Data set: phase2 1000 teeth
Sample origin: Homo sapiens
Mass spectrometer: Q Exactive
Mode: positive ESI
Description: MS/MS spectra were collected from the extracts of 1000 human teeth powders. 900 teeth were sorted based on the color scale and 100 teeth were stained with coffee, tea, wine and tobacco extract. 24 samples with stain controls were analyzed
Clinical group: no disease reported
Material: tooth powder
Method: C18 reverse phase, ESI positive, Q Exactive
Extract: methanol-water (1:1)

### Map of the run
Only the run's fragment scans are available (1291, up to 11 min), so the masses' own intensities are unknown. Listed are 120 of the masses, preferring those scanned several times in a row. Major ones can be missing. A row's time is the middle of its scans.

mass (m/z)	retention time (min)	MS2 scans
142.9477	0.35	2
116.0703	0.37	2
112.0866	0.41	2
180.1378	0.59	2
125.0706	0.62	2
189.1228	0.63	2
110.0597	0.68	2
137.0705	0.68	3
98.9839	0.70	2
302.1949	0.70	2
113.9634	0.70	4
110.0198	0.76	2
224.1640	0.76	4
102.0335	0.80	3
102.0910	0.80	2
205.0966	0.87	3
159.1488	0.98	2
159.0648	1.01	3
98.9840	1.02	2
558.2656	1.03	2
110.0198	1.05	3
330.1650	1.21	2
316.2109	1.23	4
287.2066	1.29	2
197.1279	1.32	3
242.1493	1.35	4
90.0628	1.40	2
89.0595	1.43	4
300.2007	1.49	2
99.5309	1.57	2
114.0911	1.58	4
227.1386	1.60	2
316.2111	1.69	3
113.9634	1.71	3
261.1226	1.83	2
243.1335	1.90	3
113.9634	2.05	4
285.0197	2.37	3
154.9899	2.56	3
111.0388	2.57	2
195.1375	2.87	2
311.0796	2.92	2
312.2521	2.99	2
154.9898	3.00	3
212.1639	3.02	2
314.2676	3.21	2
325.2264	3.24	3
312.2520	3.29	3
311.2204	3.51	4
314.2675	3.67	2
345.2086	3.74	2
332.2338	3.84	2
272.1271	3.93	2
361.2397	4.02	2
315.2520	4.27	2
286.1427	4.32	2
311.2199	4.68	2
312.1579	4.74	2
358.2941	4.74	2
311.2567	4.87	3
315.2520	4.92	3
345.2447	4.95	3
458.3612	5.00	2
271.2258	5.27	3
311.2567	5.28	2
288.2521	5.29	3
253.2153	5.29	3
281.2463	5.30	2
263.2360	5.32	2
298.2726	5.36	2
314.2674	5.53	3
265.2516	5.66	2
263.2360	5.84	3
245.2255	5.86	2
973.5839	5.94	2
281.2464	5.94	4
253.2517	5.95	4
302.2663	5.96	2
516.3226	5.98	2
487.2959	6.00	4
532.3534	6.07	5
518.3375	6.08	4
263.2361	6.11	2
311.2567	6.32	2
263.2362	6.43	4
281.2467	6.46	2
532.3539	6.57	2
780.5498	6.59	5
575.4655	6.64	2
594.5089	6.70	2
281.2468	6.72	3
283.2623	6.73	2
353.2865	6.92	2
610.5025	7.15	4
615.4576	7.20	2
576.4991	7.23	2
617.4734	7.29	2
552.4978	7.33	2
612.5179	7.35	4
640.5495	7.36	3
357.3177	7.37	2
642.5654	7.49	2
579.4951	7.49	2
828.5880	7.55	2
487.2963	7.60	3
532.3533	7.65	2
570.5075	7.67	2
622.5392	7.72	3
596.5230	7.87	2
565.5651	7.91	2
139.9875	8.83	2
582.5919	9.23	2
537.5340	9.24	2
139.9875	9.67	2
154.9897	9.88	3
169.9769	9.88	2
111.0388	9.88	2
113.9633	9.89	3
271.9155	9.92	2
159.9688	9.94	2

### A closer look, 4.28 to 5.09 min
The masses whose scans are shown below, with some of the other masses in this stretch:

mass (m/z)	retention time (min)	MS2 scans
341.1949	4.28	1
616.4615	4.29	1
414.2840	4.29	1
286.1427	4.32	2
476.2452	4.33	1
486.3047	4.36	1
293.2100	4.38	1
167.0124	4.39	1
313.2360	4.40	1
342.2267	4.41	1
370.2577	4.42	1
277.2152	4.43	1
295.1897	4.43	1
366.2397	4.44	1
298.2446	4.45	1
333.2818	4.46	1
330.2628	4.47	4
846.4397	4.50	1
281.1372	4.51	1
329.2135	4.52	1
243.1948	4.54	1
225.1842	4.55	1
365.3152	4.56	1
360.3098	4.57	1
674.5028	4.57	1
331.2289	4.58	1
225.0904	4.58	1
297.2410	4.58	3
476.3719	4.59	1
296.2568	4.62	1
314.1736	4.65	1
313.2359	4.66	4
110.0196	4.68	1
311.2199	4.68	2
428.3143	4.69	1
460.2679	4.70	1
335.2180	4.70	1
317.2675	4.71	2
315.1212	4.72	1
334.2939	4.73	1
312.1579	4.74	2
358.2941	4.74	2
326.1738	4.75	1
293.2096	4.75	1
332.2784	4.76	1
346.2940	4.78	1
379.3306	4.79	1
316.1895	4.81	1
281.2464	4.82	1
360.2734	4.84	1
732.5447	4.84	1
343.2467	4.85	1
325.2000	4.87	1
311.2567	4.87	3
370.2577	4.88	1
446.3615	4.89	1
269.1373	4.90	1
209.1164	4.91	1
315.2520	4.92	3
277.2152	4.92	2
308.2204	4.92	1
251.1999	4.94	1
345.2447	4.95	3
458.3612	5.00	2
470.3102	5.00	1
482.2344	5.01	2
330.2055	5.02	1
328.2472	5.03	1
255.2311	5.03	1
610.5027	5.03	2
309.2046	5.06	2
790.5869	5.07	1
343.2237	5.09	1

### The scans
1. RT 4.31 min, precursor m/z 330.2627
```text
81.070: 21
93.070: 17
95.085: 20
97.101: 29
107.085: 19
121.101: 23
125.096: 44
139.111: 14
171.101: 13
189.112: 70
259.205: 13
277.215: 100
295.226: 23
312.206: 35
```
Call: Composition C18H36NO4+; not identified further.
Peak formulas, by exact mass: 81.070 = C6H9+ | 93.070 = C7H9+ | 95.085 = C7H11+ | 97.101 = C7H13+ | 107.085 = C8H11+ | 125.096 = C8H13O+ | 139.111 = C9H15O+ | 171.101 = C9H15O3+ | 189.112 = C9H17O4+ | 259.205 = C18H27O+ | 277.215 = C18H29O2+ | 295.226 = C18H31O3+

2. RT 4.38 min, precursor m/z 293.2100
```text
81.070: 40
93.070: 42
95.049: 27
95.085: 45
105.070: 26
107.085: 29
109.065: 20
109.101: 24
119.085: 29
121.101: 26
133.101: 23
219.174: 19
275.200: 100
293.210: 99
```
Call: Composition C18H29O3+; not identified further.
Peak formulas, by exact mass: 81.070 = C6H9+ | 93.070 = C7H9+ | 95.049 = C6H7O+ | 95.085 = C7H11+ | 105.070 = C8H9+ | 107.085 = C8H11+ | 109.065 = C7H9O+ | 109.101 = C8H13+ | 119.085 = C9H11+ | 133.101 = C10H13+ | 219.174 = C15H23O+ | 275.200 = C18H27O2+ | 293.210 = precursor

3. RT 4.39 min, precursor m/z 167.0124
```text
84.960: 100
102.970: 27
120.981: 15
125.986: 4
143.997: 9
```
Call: Likely inorganic or metal-containing ion.

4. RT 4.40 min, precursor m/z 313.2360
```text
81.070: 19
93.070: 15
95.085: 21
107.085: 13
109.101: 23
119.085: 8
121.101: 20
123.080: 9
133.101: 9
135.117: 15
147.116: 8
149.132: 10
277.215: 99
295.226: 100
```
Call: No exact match. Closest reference: FA 18:2;O3 ([M+H-H2O]+ 311.2217), shifted by +2.0157 (+H2). Ion formula C18H33O4+. Probably two more hydrogens (a reduced form); the site is not known. The formula is firmer than the structure.
Peak formulas, by exact mass: 81.070 = C6H9+ | 93.070 = C7H9+ | 95.085 = C7H11+ | 107.085 = C8H11+ | 109.101 = C8H13+ | 119.085 = C9H11+ | 123.080 = C8H11O+ | 133.101 = C10H13+ | 135.117 = C10H15+ | 147.116 = C11H15+ | 149.132 = C11H17+ | 277.215 = C18H29O2+ | 295.226 = C18H31O3+

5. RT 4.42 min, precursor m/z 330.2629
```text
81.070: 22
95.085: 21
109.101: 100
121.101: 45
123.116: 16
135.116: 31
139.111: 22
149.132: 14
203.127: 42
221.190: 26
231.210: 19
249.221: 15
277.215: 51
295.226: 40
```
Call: Composition C18H36NO4+; not identified further.
Peak formulas, by exact mass: 81.070 = C6H9+ | 95.085 = C7H11+ | 109.101 = C8H13+ | 135.116 = C10H15+ | 139.111 = C9H15O+ | 149.132 = C11H17+ | 203.127 = C10H19O4+ | 221.190 = C15H25O+ | 231.210 = C17H27+ | 249.221 = C17H29O+ | 277.215 = C18H29O2+ | 295.226 = C18H31O3+

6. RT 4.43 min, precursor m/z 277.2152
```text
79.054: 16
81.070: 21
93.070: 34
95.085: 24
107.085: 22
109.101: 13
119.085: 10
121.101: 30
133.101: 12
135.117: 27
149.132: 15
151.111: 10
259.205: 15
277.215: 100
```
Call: Composition C18H29O2+; not identified further.
Peak formulas, by exact mass: 79.054 = C6H7+ | 81.070 = C6H9+ | 93.070 = C7H9+ | 95.085 = C7H11+ | 107.085 = C8H11+ | 109.101 = C8H13+ | 119.085 = C9H11+ | 133.101 = C10H13+ | 135.117 = C10H15+ | 149.132 = C11H17+ | 151.111 = C10H15O+ | 259.205 = C18H27O+ | 277.215 = precursor

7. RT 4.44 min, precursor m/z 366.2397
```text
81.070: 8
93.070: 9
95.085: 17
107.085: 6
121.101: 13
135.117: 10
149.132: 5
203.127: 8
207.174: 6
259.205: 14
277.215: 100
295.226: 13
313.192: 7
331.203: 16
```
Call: Losses from the precursor: H2O + NH3 to 331.203. Small ions: 149.132 C11H17+, 135.117 C10H15+, 107.085 C8H11+, 95.085 C7H11+, 93.070 C7H9+, 81.070 C6H9+.

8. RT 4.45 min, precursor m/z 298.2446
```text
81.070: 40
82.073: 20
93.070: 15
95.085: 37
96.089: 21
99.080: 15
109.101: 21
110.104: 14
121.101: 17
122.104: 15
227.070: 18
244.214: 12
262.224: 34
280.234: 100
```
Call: Composition C18H33O3+; not identified further. What was isolated is the M+1 isotope of that ion.

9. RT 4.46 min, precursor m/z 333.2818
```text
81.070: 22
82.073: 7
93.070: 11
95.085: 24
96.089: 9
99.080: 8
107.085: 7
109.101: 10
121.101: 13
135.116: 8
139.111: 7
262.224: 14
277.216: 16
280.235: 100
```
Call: Composition C18H38NO4+; not identified further. What was isolated is the M+1 isotope of that ion.

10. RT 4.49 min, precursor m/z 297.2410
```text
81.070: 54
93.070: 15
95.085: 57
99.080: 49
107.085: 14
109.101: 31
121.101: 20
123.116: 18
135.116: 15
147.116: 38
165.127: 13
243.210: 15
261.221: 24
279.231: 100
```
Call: Composition C18H33O3+; not identified further.
Peak formulas, by exact mass: 81.070 = C6H9+ | 93.070 = C7H9+ | 95.085 = C7H11+ | 99.080 = C6H11O+ | 107.085 = C8H11+ | 109.101 = C8H13+ | 135.116 = C10H15+ | 147.116 = C11H15+ | 165.127 = C11H17O+ | 243.210 = C18H27+ | 261.221 = C18H29O+ | 279.231 = C18H31O2+

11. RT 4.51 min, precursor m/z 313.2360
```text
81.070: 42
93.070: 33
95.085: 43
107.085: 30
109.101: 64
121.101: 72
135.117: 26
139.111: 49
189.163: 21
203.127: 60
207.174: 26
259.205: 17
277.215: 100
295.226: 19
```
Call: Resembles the [M+H-H2O]+ spectrum of FA 18:2;O3 (m/z 311.2217); the precursor differs by +H2. That gives C18H33O4+. The formula is firmer than the structure.
Peak formulas, by exact mass: 81.070 = C6H9+ | 93.070 = C7H9+ | 95.085 = C7H11+ | 107.085 = C8H11+ | 109.101 = C8H13+ | 135.117 = C10H15+ | 139.111 = C9H15O+ | 259.205 = C18H27O+ | 277.215 = C18H29O2+ | 295.226 = C18H31O3+

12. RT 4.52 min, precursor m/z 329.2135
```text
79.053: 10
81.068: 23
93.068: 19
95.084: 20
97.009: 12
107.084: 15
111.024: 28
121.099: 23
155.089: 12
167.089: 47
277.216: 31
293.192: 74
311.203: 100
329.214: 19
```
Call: Tentative composition C18H33O3S+. A better scan would help confirm this.
Peak formulas, by exact mass: 155.089 = C9H15S+ | 167.089 = C10H15S+ | 277.216 = C18H29O2+ | 293.192 = C18H29OS+ | 311.203 = C18H31O2S+ | 329.214 = precursor

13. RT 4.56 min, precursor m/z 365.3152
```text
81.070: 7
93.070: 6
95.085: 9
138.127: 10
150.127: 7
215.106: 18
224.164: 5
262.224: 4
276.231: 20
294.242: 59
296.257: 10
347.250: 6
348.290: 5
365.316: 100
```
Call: Small ions: 150.127 C10H16N+, 138.127 C9H16N+, 95.085 C7H11+, 93.070 C7H9+, 81.070 C6H9+.

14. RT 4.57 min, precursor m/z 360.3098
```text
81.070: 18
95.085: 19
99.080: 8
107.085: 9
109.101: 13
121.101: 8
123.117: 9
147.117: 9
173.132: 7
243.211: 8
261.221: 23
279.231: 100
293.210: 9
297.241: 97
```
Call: Ion C20H42NO4+, likely [M+NH4]+ of C20H38O4; structure open. Class: Fatty Acyls.
Peak formulas, by exact mass: 81.070 = C6H9+ | 95.085 = C7H11+ | 99.080 = C6H11O+ | 107.085 = C8H11+ | 109.101 = C8H13+ | 147.117 = C11H15+ | 173.132 = C13H17+ | 243.211 = C18H27+ | 261.221 = C18H29O+ | 279.231 = C18H31O2+ | 297.241 = C18H33O3+

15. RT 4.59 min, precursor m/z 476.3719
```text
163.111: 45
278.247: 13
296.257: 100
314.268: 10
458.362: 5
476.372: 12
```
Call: Composition C29H50NO4+; not identified further.
Peak formulas, by exact mass: 163.111 = C11H15O+ | 278.247 = C18H32NO+ | 296.257 = C18H34NO2+ | 314.268 = C18H36NO3+ | 458.362 = C29H48NO3+ | 476.372 = precursor

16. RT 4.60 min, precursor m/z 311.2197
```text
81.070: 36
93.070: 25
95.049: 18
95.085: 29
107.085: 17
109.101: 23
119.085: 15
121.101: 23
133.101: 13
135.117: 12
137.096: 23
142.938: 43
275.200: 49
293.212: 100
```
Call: Composition C18H31O4+; not identified further.
Peak formulas, by exact mass: 81.070 = C6H9+ | 93.070 = C7H9+ | 95.049 = C6H7O+ | 95.085 = C7H11+ | 107.085 = C8H11+ | 109.101 = C8H13+ | 119.085 = C9H11+ | 133.101 = C10H13+ | 135.117 = C10H15+ | 137.096 = C9H13O+ | 275.200 = C18H27O2+

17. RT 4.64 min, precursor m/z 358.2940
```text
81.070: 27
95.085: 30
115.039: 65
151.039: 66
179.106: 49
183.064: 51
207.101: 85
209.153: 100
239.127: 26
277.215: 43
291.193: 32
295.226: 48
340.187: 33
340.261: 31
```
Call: Composition C20H40NO4+; not identified further. A better scan would help confirm this.
Peak formulas, by exact mass: 81.070 = C6H9+ | 95.085 = C7H11+ | 115.039 = C5H7O3+ | 179.106 = C11H15O2+ | 277.215 = C18H29O2+ | 295.226 = C18H31O3+

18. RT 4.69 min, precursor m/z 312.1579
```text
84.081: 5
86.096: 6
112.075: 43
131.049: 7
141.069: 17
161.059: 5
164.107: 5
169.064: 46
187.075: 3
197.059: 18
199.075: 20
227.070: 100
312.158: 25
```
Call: [M+H]+ of C19H21NO3, probably Piperettine, O=C(C=CC=CC=Cc1ccc2c(c1)OCO2)N1CCCCC1. Class: Benzodioxoles.
Peak formulas, by exact mass: 84.081 = C5H10N+ tetrahydropyridinium (piperidine type) | 86.096 = C5H12N+ | 112.075 = C6H10NO+ | 131.049 = C9H7O+ | 141.069 = C11H9+ | 161.059 = C10H9O2+ | 164.107 = C10H14NO+ | 169.064 = C12H9O+ | 197.059 = C13H9O2+ | 199.075 = C13H11O2+ | 227.070 = C14H11O3+ | 312.158 = precursor
Chance of each structure for C19H21NO3 [M+H]+: 0.72 Piperettine, O=C(C=CC=CC=Cc1ccc2c(c1)OCO2)N1CCCCC1 | 0.28 none of these

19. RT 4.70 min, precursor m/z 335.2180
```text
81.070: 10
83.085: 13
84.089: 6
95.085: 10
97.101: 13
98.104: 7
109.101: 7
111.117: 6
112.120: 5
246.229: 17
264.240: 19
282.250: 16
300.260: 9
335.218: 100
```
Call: Ion C18H32NaO4+, likely [M+Na]+ of C18H32O4; structure open.

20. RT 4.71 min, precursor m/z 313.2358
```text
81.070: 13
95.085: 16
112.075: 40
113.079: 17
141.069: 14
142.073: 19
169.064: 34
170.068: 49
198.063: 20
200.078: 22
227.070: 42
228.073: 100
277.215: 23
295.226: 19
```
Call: Composition C18H33O4+; not identified further. A better scan would help confirm this. Much of the strong signal is not assigned to this ion.

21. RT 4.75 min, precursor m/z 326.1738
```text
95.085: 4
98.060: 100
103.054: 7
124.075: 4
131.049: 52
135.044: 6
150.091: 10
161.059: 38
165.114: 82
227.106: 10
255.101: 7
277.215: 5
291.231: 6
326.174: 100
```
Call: [M+H]+ of C20H23NO3; best candidate, uncertain: O=C(C=CC=CCCC=Cc1ccc2c(c1)OCO2)N1CCCC1. Class: Benzodioxoles.
Peak formulas, by exact mass: 95.085 = C7H11+ | 98.060 = C5H8NO+ | 103.054 = C8H7+ | 124.075 = C7H10NO+ | 131.049 = C9H7O+ | 135.044 = C8H7O2+ | 150.091 = C9H12NO+ | 161.059 = C10H9O2+ | 165.114 = C10H15NO+• | 227.106 = C15H15O2+ | 255.101 = C16H15O3+ | 326.174 = precursor
Chance of each structure for C20H23NO3 [M+H]+: 0.70 O=C(C=CC=CCCC=Cc1ccc2c(c1)OCO2)N1CCCC1 | 0.30 none of these

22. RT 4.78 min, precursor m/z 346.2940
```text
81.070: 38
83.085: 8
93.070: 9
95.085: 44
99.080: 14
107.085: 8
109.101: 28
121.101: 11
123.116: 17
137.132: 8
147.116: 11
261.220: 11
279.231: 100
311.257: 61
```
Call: Ion C19H40NO4+, likely [M+NH4]+ of C19H36O4; structure open.
Peak formulas, by exact mass: 81.070 = C6H9+ | 83.085 = C6H11+ | 93.070 = C7H9+ | 95.085 = C7H11+ | 99.080 = C6H11O+ | 107.085 = C8H11+ | 109.101 = C8H13+ | 137.132 = C10H17+ | 147.116 = C11H15+ | 261.220 = C18H29O+ | 279.231 = C18H31O2+ | 311.257 = C19H35O3+

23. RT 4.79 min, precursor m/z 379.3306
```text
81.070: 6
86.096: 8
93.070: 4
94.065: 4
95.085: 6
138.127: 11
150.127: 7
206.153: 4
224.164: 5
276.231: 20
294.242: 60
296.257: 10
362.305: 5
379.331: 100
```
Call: Ion C23H43N2O2+, likely [M+H]+ of C23H42N2O2; structure open.
Peak formulas, by exact mass: 81.070 = C6H9+ | 86.096 = C5H12N+ | 93.070 = C7H9+ | 94.065 = C6H8N+ | 95.085 = C7H11+ | 138.127 = C9H16N+ | 150.127 = C10H16N+ | 206.153 = C13H20NO+ | 224.164 = C13H22NO2+ | 276.231 = C18H30NO+ | 294.242 = C18H32NO2+ | 296.257 = C18H34NO2+ | 362.305 = C23H40NO2+ | 379.331 = precursor

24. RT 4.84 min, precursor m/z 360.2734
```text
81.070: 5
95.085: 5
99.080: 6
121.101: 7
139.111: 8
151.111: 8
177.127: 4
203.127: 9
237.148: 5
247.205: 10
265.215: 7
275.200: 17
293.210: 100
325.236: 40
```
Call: Ion C19H38NO5+, likely [M+NH4]+ of C19H34O5; structure open.
Peak formulas, by exact mass: 81.070 = C6H9+ | 95.085 = C7H11+ | 99.080 = C6H11O+ | 139.111 = C9H15O+ | 151.111 = C10H15O+ | 177.127 = C12H17O+ | 203.127 = C10H19O4+ | 247.205 = C17H27O+ | 265.215 = C17H29O2+ | 275.200 = C18H27O2+ | 293.210 = C18H29O3+ | 325.236 = C19H33O4+

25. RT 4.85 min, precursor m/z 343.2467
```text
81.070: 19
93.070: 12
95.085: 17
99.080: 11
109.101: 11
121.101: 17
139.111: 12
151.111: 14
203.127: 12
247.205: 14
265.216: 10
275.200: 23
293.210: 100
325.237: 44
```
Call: Elutes with scan 24, and together they fit one molecule, C19H34O5, as [M+NH4]+ there and [M+H]+ here. Tentatively the lipid FA 18:2;O3 methyl ester (C19H34O5, [M+H]+).
Peak formulas, by exact mass: 81.070 = C6H9+ | 93.070 = C7H9+ | 95.085 = C7H11+ | 99.080 = C6H11O+ | 109.101 = C8H13+ | 139.111 = C9H15O+ | 151.111 = C10H15O+ | 203.127 = C10H19O4+ | 247.205 = C17H27O+ | 265.216 = C17H29O2+ | 275.200 = C18H27O2+ | 293.210 = C18H29O3+ | 325.237 = C19H33O4+

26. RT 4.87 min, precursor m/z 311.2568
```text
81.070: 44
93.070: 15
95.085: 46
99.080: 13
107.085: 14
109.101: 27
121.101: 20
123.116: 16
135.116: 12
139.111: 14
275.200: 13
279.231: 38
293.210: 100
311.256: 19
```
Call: Composition C19H35O3+; not identified further.
Peak formulas, by exact mass: 81.070 = C6H9+ | 93.070 = C7H9+ | 95.085 = C7H11+ | 99.080 = C6H11O+ | 107.085 = C8H11+ | 109.101 = C8H13+ | 135.116 = C10H15+ | 139.111 = C9H15O+ | 279.231 = C18H31O2+ | 311.256 = precursor

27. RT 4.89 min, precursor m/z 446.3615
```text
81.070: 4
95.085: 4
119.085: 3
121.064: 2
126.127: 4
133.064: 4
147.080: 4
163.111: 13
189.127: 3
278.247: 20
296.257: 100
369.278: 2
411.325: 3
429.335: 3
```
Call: Tentative composition C28H48NO3+.
Peak formulas, by exact mass: 81.070 = C6H9+ | 126.127 = C8H16N+ | 133.064 = C9H9O+ | 147.080 = C10H11O+ | 163.111 = C11H15O+ | 278.247 = C18H32NO+ | 296.257 = C18H34NO2+

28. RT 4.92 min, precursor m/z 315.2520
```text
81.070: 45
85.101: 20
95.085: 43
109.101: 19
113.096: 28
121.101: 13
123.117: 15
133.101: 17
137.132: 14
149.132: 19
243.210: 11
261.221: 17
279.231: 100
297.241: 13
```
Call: Ion C18H35O4+, likely [M+H]+ of C18H34O4; structure open. Class: Fatty Acyls.
Peak formulas, by exact mass: 81.070 = C6H9+ | 85.101 = C6H13+ | 95.085 = C7H11+ | 109.101 = C8H13+ | 113.096 = C7H13O+ | 133.101 = C10H13+ | 137.132 = C10H17+ | 149.132 = C11H17+ | 243.210 = C18H27+ | 261.221 = C18H29O+ | 279.231 = C18H31O2+ | 297.241 = C18H33O3+

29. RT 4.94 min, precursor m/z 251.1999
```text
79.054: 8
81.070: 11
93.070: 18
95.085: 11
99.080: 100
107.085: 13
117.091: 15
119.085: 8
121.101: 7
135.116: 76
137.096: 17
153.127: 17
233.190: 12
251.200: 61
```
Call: Composition C16H27O2+; not identified further.
Peak formulas, by exact mass: 79.054 = C6H7+ | 81.070 = C6H9+ | 93.070 = C7H9+ | 95.085 = C7H11+ | 99.080 = C6H11O+ | 107.085 = C8H11+ | 117.091 = C6H13O2+ | 119.085 = C9H11+ | 135.116 = C10H15+ | 137.096 = C9H13O+ | 153.127 = C10H17O+ | 233.190 = C16H25O+ | 251.200 = precursor

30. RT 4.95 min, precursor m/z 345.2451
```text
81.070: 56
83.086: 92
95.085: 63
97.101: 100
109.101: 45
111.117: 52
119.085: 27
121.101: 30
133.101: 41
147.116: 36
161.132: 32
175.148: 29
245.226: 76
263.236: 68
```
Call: Candidate ion formulas, none certain: C19H37O3S+, score 0.27. Small ions: 133.101 C10H13+, 119.085 C9H11+, 111.117 C8H15+, 109.101 C8H13+, 97.101 C7H13+, 95.085 C7H11+, 83.086 C6H11+, 81.070 C6H9+.

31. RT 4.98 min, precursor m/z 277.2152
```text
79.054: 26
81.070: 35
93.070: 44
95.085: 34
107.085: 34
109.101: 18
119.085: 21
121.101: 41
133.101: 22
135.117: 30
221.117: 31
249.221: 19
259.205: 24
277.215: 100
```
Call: Composition C18H29O2+; not identified further.
Peak formulas, by exact mass: 79.054 = C6H7+ | 81.070 = C6H9+ | 93.070 = C7H9+ | 95.085 = C7H11+ | 107.085 = C8H11+ | 109.101 = C8H13+ | 119.085 = C9H11+ | 133.101 = C10H13+ | 135.117 = C10H15+ | 249.221 = C17H29O+ | 259.205 = C18H27O+ | 277.215 = precursor

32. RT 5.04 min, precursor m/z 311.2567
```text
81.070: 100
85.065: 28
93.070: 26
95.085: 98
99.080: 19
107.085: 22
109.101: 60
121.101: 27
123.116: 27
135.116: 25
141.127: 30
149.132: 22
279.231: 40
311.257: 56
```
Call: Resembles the [M+H]+ spectrum of FA 18:3 methyl ester (m/z 293.2475); the precursor differs by +H2O. That gives C19H35O3+. Reads as water added: a hydrated form, or a less dehydrated ion of the same compound. The scaffold is a hypothesis.
Peak formulas, by exact mass: 81.070 = C6H9+ | 85.065 = C5H9O+ | 93.070 = C7H9+ | 95.085 = C7H11+ | 99.080 = C6H11O+ | 107.085 = C8H11+ | 109.101 = C8H13+ | 135.116 = C10H15+ | 141.127 = C9H17O+ | 149.132 = C11H17+ | 279.231 = C18H31O2+ | 311.257 = precursor

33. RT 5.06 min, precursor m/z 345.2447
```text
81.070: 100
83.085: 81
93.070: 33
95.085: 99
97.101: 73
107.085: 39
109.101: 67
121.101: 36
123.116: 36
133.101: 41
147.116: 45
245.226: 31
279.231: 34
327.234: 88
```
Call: Candidate ion formulas, none certain: C19H37O3S+, score 0.78. Under C19H37O3S+: fragments: 327.234 C19H35O2S+, 279.231 C18H31O2+, 245.226 C18H29+, 147.116 C11H15+, 133.101 C10H13+, 109.101 C8H13+, 107.085 C8H11+, 97.101 C7H13+, 95.085 C7H11+, 93.070 C7H9+, 83.085 C6H11+, 81.070 C6H9+. Losses from the precursor: H2O to 327.234.

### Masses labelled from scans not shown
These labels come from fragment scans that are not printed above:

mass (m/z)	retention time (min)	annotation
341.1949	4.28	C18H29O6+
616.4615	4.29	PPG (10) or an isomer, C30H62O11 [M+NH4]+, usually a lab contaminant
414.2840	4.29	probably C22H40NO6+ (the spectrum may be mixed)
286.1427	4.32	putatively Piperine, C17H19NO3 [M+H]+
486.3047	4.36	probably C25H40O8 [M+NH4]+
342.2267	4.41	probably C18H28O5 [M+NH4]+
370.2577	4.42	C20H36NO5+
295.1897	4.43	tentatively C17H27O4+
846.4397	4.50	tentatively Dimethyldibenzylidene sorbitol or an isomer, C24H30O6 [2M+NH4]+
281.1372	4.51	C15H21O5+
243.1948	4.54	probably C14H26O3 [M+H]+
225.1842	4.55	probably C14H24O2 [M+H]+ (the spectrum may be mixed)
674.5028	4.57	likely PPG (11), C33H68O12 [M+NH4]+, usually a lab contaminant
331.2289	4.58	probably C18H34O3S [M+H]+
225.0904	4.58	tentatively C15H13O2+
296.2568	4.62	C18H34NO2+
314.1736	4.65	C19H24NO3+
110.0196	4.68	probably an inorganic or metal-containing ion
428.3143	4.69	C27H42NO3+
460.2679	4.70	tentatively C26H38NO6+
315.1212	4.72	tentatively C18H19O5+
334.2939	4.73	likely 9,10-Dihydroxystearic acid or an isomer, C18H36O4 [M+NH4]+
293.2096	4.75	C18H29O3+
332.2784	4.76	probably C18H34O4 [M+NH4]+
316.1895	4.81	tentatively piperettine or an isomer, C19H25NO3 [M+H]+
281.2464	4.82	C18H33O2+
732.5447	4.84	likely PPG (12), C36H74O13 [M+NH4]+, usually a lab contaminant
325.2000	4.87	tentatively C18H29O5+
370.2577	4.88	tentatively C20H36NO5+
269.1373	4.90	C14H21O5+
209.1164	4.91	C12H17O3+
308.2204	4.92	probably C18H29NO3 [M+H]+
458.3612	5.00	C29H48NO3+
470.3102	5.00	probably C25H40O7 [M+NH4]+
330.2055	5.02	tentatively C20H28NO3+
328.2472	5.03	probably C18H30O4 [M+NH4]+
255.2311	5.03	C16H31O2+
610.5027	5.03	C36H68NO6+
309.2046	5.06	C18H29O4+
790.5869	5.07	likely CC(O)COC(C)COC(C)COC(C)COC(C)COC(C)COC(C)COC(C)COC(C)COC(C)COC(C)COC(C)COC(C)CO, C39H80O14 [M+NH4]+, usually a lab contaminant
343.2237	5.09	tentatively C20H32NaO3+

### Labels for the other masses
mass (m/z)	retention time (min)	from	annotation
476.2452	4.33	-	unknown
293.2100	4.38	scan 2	C18H29O3+
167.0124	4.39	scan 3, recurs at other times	probably an inorganic or metal-containing ion (perhaps background, or a peak's tail)
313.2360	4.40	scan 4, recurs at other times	C18H33O4+ (perhaps background, or a peak's tail)
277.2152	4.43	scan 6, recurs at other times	C18H29O2+ (perhaps background, or a peak's tail)
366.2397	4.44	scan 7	unknown
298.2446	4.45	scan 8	perhaps an isotope peak of C18H33O3+
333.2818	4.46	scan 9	perhaps an isotope peak of C18H38NO4+
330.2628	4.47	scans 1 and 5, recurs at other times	C18H36NO4+ (perhaps background, or a peak's tail)
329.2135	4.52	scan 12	tentatively C18H33O3S+
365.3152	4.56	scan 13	unknown
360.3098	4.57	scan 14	probably C20H38O4 [M+NH4]+
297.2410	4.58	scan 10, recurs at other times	C18H33O3+ (perhaps background, or a peak's tail)
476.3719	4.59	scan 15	C29H50NO4+
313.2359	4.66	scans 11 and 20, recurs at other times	C18H33O4+ (perhaps background, or a peak's tail)
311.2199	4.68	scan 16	C18H31O4+
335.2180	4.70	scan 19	probably C18H32O4 [M+Na]+
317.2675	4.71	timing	probably [M+H]+ of the molecule that gives 334.2939 (likely 9,10-Dihydroxystearic acid or an isomer)
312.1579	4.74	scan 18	likely Piperettine, C19H21NO3 [M+H]+
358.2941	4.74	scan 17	probably C20H40NO4+
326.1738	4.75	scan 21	tentatively O=C(C=CC=CCCC=Cc1ccc2c(c1)OCO2)N1CCCC1, C20H23NO3 [M+H]+
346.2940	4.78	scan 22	probably C19H36O4 [M+NH4]+
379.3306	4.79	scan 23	probably C23H42N2O2 [M+H]+
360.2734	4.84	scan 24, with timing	probably [M+NH4]+ of the molecule that gives 343.2467 (tentatively FA 18:2;O3 methyl ester)
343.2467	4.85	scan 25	tentatively FA 18:2;O3 methyl ester, C19H34O5 [M+H]+
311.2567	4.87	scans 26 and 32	C19H35O3+
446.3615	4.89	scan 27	tentatively C28H48NO3+
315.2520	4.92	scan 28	probably C18H34O4 [M+H]+
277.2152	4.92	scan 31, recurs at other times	C18H29O2+ (perhaps background, or a peak's tail)
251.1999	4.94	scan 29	C16H27O2+
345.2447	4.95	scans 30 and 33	unknown
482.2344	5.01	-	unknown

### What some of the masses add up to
- At 4.73 min, 2 masses probably come from one molecule, likely 9,10-Dihydroxystearic acid or an isomer (C18H36O4): 334.2939 [M+NH4]+ and 317.2675 [M+H]+.
- At 4.85 min, 2 masses probably come from one molecule, tentatively FA 18:2;O3 methyl ester (C19H34O5): 343.2467 [M+H]+ and 360.2734 [M+NH4]+.